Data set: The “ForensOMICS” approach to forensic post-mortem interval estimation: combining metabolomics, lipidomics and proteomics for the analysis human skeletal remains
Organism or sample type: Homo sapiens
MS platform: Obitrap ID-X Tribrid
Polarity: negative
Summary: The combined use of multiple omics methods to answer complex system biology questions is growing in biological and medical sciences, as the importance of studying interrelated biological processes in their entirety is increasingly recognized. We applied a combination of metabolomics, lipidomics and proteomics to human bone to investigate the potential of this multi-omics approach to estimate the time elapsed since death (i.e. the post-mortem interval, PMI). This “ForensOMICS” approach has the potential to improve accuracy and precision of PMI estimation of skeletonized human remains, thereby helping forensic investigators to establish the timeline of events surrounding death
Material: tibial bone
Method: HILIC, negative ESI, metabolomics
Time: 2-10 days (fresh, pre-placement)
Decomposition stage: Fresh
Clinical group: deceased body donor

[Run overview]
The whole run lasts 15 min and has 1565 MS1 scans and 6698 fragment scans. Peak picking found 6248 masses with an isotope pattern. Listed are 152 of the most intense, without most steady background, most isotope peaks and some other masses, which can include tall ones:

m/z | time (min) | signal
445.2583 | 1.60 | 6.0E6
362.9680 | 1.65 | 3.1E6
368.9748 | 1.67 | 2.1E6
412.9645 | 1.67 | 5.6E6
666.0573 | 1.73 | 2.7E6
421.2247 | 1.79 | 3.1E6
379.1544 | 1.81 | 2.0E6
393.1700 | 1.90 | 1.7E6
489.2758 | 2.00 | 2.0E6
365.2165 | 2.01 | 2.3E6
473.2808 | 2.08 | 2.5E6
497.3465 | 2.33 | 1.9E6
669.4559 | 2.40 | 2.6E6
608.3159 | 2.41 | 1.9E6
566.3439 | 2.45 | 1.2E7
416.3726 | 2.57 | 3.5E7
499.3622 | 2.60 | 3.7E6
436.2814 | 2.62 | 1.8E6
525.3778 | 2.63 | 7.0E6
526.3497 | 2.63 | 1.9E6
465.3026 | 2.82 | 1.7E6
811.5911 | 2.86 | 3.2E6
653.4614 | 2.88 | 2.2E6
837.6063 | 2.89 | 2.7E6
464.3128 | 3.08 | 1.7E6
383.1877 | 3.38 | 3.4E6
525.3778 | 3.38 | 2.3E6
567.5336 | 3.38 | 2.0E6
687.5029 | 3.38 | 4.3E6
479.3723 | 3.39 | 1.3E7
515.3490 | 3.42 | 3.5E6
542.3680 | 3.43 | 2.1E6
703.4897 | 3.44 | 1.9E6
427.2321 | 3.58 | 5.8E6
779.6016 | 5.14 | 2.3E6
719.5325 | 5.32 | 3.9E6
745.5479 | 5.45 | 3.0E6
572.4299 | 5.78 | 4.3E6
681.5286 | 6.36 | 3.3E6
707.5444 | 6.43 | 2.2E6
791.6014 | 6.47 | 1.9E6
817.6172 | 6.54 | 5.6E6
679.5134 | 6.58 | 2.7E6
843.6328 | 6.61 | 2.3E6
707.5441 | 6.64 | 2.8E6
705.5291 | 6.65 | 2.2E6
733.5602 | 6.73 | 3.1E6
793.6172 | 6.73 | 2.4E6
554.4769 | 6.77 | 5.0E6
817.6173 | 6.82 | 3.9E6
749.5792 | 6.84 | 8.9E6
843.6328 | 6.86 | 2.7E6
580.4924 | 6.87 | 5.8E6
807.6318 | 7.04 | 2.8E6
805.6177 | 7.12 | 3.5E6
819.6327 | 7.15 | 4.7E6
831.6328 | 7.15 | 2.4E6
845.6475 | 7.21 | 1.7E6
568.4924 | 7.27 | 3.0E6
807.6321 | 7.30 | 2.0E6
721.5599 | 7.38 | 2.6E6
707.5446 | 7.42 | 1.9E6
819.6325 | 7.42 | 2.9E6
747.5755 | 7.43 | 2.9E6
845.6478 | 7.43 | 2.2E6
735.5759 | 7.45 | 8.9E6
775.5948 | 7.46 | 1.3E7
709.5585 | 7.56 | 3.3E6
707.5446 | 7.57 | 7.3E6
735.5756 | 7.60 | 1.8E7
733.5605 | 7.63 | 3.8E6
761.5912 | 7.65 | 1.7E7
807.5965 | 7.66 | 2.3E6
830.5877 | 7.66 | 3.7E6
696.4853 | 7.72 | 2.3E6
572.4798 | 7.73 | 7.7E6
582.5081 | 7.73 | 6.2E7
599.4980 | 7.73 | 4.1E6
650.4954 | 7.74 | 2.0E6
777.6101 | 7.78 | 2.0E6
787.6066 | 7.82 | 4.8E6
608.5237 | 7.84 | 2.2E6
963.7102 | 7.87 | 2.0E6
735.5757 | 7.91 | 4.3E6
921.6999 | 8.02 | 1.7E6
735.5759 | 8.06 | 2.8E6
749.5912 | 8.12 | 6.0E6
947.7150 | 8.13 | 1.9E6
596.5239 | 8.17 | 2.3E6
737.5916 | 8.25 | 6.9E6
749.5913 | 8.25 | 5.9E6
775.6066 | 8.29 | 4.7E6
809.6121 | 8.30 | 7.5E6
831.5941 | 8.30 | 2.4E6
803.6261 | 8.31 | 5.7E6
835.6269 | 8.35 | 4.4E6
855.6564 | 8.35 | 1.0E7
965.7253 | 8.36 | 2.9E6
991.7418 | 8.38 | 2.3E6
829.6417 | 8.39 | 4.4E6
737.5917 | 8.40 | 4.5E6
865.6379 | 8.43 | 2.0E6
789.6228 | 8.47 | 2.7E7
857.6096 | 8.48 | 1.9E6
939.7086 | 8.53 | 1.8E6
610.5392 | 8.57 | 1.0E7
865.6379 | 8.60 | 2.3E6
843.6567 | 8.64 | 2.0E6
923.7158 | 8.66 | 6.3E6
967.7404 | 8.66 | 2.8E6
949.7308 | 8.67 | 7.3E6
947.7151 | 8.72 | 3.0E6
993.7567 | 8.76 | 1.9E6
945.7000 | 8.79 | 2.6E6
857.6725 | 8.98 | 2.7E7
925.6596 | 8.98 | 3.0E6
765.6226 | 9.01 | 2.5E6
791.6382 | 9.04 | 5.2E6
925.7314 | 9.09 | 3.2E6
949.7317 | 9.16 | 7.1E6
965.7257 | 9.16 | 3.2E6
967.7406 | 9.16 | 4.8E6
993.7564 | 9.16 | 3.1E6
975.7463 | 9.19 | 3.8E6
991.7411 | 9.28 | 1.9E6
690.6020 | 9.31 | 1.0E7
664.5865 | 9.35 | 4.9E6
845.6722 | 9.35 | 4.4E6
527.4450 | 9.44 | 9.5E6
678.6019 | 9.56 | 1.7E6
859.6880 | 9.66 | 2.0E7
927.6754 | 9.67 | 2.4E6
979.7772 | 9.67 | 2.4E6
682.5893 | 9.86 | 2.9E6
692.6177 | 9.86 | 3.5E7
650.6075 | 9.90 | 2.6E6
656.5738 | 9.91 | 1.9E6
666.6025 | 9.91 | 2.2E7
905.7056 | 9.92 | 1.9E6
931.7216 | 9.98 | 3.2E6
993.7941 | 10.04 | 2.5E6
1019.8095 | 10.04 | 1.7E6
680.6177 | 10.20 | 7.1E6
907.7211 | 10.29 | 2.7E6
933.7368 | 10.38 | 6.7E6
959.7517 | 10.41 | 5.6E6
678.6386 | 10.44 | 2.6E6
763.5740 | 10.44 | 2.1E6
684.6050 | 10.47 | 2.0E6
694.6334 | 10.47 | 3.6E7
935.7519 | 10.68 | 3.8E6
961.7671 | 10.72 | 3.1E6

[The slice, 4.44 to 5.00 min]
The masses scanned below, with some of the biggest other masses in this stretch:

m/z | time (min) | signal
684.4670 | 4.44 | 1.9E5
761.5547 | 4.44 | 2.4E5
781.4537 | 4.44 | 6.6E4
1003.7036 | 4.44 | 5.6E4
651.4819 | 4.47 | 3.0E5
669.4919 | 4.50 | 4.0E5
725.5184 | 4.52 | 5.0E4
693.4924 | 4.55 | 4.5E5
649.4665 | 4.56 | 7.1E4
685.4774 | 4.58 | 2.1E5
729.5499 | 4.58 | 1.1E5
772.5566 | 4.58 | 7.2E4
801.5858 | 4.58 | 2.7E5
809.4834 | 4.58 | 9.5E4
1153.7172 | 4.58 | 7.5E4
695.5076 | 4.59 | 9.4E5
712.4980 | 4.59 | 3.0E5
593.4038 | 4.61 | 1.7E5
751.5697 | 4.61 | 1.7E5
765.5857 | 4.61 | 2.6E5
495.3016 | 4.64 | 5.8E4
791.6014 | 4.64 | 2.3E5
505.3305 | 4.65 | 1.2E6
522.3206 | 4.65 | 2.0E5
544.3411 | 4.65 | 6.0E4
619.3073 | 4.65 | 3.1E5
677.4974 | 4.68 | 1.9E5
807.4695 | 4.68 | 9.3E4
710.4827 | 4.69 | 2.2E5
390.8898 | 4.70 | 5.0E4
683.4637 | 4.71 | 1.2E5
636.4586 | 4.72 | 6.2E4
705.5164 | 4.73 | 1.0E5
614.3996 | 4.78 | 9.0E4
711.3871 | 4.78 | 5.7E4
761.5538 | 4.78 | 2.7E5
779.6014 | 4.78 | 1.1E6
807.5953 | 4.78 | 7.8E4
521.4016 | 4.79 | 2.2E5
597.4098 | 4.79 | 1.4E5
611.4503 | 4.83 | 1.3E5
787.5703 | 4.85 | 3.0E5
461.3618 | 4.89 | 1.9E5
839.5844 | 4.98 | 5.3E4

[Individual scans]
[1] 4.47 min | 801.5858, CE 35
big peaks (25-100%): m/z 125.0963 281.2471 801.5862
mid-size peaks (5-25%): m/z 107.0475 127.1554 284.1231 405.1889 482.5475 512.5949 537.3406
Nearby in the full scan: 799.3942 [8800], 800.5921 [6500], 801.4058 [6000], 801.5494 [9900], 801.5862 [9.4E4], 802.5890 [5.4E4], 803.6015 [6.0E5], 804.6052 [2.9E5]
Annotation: Ion formula probably C48H81O9-. This ion alone may not settle the call. Estimated probability 0.66.
Peak assignments: 801.5862: precursor | 537.3406: C30H49O8- | 405.1889: C22H29O7- | 281.2471: C18H33O2- | 125.0963: C8H13O-

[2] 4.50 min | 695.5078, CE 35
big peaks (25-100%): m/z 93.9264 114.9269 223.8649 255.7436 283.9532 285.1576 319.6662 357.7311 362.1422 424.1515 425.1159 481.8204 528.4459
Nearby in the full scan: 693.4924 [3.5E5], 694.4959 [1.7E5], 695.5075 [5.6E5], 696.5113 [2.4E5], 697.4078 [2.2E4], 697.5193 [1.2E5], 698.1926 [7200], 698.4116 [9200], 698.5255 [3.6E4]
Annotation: Reads as inorganic or metal-containing ion. Estimated probability 0.65.

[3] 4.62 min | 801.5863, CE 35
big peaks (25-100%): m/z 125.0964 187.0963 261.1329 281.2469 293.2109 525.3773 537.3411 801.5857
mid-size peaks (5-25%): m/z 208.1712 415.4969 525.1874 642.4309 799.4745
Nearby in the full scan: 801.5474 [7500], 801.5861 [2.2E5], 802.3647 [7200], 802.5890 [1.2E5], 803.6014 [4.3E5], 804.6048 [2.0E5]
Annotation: Ion formula probably C48H81O9-.
Peak assignments: 801.5857: precursor | 537.3411: C30H49O8- | 525.3773: C30H53O7- | 293.2109: C18H29O3- | 281.2469: C18H33O2- | 261.1329: C12H21O6- | 187.0963: C9H15O4- | 125.0964: C8H13O-

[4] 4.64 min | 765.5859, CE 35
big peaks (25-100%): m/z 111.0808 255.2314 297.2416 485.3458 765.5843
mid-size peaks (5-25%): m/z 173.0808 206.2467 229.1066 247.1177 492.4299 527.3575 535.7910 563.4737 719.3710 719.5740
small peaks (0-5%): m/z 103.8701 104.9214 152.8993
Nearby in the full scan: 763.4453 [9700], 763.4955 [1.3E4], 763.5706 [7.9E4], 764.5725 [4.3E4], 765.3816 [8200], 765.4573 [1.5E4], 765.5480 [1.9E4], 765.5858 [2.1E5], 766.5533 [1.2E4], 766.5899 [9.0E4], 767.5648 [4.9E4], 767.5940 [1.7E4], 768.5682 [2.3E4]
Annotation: Ion C45H81O9-, likely [M-H]- of C45H82O9; structure open. Estimated probability 0.85.
Peak assignments: 765.5843: precursor | 527.3575: C29H51O8- | 485.3458: C27H49O7- | 297.2416: C18H33O3- | 255.2314: C16H31O2- | 247.1177: C11H19O6- | 229.1066: C11H17O5- | 173.0808: C8H13O4- | 111.0808: C7H11O-

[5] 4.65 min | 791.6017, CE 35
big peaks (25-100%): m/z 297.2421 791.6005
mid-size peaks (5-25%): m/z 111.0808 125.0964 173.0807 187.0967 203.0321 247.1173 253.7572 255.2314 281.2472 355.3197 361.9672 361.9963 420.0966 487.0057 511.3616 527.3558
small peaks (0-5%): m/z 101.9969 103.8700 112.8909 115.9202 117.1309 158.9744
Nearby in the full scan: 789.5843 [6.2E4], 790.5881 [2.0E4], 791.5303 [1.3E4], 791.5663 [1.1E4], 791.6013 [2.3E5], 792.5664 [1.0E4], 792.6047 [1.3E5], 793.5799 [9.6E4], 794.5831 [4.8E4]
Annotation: Ion formula probably C47H83O9-. Estimated probability 0.77.
Peak assignments: 791.6005: precursor | 527.3558: C29H51O8- | 511.3616: C29H51O7- | 355.3197: C22H43O3- | 297.2421: C18H33O3- | 281.2472: C18H33O2- | 255.2314: C16H31O2- | 247.1173: C11H19O6- | 187.0967: C9H15O4- | 173.0807: C8H13O4- | 125.0964: C8H13O- | 111.0808: C7H11O-

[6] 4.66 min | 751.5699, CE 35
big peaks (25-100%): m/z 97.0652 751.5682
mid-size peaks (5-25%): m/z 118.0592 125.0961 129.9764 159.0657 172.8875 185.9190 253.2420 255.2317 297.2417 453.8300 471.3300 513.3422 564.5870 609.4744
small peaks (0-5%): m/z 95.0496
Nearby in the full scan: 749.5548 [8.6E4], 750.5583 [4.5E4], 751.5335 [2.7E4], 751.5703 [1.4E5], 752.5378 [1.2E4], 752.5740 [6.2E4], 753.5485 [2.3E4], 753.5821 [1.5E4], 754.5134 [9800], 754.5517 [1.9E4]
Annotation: No confident formula. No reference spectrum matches.

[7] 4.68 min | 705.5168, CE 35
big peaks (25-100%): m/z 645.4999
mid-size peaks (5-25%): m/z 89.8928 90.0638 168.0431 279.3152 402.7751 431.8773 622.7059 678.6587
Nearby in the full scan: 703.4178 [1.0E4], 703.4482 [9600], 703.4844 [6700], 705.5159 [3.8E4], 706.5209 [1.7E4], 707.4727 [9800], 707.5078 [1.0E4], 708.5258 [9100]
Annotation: Ion formula probably C37H74N2O8P-.

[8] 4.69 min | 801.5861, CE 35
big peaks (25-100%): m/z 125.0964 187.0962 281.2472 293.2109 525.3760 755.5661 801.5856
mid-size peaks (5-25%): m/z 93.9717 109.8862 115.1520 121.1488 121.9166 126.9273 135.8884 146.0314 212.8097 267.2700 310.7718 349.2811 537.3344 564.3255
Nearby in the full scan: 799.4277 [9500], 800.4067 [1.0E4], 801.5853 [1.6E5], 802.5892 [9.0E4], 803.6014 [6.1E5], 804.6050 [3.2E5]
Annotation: Ion formula probably C48H81O9-. This ion alone may not settle the call. Estimated probability 0.90.
Peak assignments: 801.5856: precursor | 564.3255: C31H48O9-• | 525.3760: C30H53O7- | 293.2109: C18H29O3- | 281.2472: C18H33O2- | 187.0962: C9H15O4- | 125.0964: C8H13O-

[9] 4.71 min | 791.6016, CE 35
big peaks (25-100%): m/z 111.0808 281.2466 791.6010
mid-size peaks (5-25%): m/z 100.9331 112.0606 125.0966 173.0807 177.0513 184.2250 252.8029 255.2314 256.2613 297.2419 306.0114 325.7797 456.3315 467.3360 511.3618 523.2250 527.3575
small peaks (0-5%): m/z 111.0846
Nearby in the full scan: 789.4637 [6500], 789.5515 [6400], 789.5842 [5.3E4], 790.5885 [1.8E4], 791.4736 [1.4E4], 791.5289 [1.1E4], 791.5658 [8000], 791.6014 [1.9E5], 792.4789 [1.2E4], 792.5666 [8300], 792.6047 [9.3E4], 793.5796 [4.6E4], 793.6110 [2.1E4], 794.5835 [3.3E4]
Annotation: Ion formula probably C47H83O9-. A better scan would help confirm this. Estimated probability 0.76.
Peak assignments: 791.6010: precursor | 527.3575: C29H51O8- | 511.3618: C29H51O7- | 467.3360: C27H47O6- | 297.2419: C18H33O3- | 281.2466: C18H33O2- | 255.2314: C16H31O2- | 173.0807: C8H13O4- | 125.0966: C8H13O- | 111.0808: C7H11O-

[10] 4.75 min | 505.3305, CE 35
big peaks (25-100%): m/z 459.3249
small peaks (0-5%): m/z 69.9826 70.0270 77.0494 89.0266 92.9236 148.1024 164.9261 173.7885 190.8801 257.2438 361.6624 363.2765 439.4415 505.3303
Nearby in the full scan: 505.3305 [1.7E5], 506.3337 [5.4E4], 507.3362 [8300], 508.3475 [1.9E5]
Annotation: The ion is C33H45O4-. A better scan would help confirm this. Estimated probability 0.94.
Peak assignments: 505.3303: precursor | 459.3249: C32H43O2- loss of CH2O2

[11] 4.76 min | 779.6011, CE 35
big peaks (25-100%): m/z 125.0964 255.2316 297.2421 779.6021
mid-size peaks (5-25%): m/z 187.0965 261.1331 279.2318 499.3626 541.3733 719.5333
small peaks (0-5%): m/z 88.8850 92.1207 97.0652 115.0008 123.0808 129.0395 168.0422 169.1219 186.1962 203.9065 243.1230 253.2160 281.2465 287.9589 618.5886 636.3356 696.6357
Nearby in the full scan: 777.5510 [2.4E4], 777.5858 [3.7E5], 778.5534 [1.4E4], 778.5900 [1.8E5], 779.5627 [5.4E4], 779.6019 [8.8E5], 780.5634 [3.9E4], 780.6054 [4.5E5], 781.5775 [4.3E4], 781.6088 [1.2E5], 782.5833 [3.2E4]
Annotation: Ion C46H83O9-, likely [M-H]- of C46H84O9; structure open. Estimated probability 0.98.
Peak assignments: 779.6021: precursor | 541.3733: C30H53O8- | 499.3626: C28H51O7- | 297.2421: C18H33O3- | 279.2318: C18H31O2- | 261.1331: C12H21O6- | 255.2316: C16H31O2- | 243.1230: C12H19O5- | 187.0965: C9H15O4- | 125.0964: C8H13O- | 123.0808: C8H11O- | 97.0652: C6H9O-

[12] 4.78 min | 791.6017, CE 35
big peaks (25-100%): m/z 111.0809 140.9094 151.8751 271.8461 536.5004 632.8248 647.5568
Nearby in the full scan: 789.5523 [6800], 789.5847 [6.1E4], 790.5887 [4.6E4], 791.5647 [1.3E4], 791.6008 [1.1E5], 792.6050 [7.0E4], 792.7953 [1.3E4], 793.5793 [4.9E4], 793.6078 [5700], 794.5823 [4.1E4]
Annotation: Ion formula probably C47H83O9-. A better scan would help confirm this.

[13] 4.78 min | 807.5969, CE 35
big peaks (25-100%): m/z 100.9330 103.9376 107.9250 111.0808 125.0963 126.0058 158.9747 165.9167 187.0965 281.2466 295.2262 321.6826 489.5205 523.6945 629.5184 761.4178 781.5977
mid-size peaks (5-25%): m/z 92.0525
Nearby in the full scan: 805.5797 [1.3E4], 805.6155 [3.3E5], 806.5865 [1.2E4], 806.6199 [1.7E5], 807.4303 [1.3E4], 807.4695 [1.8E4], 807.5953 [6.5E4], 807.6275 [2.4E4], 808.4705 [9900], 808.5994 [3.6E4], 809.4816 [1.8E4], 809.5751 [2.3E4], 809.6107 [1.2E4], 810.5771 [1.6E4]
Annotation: No confident formula. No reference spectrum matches.

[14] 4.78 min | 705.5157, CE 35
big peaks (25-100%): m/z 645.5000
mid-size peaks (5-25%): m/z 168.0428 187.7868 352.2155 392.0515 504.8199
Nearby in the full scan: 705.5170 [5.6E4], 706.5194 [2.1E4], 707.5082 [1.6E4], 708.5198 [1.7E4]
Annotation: Ion formula probably C37H74N2O8P-.

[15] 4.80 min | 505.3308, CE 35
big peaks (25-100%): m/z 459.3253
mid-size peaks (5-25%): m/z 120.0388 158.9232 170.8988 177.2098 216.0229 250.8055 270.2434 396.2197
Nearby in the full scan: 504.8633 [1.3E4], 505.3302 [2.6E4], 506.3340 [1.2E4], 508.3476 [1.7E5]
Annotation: The ion is C33H45O4-. A better scan would help confirm this. Much of the strong signal is not assigned to this ion.

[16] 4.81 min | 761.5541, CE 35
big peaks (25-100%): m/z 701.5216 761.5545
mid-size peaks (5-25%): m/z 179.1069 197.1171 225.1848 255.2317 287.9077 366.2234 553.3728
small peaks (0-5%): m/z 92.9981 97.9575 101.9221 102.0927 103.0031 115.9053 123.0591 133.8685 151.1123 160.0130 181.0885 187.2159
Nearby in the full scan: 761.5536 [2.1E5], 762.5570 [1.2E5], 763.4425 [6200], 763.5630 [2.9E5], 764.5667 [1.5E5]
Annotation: No confident formula. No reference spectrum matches.

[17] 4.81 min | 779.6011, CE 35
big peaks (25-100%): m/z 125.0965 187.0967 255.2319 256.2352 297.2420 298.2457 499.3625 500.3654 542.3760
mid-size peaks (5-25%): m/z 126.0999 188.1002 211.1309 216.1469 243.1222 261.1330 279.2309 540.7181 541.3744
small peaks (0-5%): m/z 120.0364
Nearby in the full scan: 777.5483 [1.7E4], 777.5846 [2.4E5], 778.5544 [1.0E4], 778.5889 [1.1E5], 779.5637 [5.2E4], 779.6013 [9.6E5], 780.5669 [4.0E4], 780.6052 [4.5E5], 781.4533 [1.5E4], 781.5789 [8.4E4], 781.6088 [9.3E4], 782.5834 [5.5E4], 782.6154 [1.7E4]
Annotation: Ion C46H83O9-, likely [M-H]- of C46H84O9; structure open. Estimated probability 0.88.
Peak assignments: 499.3625: C28H51O7- | 297.2420: C18H33O3- | 279.2309: C18H31O2- | 261.1330: C12H21O6- | 255.2319: C16H31O2- | 243.1222: C12H19O5- | 187.0967: C9H15O4- | 125.0965: C8H13O-

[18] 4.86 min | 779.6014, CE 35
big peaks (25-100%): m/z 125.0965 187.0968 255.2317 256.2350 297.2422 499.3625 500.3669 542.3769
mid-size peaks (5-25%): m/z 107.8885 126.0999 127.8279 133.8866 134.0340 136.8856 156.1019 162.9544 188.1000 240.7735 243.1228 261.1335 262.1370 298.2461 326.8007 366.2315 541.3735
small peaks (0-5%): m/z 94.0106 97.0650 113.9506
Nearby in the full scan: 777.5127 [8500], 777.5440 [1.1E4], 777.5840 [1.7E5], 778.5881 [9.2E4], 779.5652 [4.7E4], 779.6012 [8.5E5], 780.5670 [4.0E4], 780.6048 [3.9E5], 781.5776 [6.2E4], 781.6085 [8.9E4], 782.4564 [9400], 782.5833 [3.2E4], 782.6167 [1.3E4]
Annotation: Ion C46H83O9-, likely [M-H]- of C46H84O9; structure open. Estimated probability 0.87.
Peak assignments: 499.3625: C28H51O7- | 297.2422: C18H33O3- | 261.1335: C12H21O6- | 255.2317: C16H31O2- | 243.1228: C12H19O5- | 187.0968: C9H15O4- | 125.0965: C8H13O- | 97.0650: C6H9O-

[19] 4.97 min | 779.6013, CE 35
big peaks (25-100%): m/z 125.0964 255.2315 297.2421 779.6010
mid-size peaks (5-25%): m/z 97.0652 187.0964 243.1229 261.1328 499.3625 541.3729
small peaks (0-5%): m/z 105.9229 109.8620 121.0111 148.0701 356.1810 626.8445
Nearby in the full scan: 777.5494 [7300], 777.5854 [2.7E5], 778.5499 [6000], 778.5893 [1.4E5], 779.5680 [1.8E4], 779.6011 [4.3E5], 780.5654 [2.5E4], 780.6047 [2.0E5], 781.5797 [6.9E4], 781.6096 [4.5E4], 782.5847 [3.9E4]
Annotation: Ion C46H83O9-, likely [M-H]- of C46H84O9; structure open. Estimated probability 0.98.
Peak assignments: 779.6010: precursor | 541.3729: C30H53O8- | 499.3625: C28H51O7- | 297.2421: C18H33O3- | 261.1328: C12H21O6- | 255.2315: C16H31O2- | 243.1229: C12H19O5- | 187.0964: C9H15O4- | 125.0964: C8H13O- | 97.0652: C6H9O-

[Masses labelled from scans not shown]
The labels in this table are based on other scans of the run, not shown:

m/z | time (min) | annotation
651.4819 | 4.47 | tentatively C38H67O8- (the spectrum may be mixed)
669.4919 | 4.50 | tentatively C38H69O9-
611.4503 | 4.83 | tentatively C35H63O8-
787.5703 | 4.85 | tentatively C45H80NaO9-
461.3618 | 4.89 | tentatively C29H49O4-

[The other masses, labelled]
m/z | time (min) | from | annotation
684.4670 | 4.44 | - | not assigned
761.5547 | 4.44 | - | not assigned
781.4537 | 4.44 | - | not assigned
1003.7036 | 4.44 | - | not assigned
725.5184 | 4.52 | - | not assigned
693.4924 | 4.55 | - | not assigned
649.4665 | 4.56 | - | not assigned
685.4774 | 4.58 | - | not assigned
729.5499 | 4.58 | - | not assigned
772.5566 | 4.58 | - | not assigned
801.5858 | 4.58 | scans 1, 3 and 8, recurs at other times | tentatively C48H81O9- (perhaps background, or a peak's tail)
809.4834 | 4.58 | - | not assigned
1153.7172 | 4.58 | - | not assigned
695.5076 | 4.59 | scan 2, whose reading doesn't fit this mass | not assigned
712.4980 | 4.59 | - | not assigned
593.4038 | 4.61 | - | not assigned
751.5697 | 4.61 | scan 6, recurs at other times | not assigned (perhaps background, or a peak's tail)
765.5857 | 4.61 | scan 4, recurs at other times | probably C45H82O9 [M-H]- (perhaps background, or a peak's tail)
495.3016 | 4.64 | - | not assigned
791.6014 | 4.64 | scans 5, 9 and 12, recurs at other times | tentatively C47H83O9- (perhaps background, or a peak's tail)
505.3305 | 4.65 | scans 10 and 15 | probably C33H45O4-
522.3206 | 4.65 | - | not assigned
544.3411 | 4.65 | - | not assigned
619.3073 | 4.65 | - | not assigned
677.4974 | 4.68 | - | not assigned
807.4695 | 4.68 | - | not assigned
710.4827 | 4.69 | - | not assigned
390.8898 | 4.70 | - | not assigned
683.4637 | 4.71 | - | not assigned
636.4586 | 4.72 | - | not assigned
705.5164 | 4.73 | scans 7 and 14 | tentatively C37H74N2O8P-
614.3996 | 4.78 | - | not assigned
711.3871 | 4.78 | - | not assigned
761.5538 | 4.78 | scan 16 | not assigned
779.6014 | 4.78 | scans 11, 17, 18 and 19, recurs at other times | probably C46H84O9 [M-H]- (perhaps background, or a peak's tail)
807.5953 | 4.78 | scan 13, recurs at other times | not assigned (perhaps background, or a peak's tail)
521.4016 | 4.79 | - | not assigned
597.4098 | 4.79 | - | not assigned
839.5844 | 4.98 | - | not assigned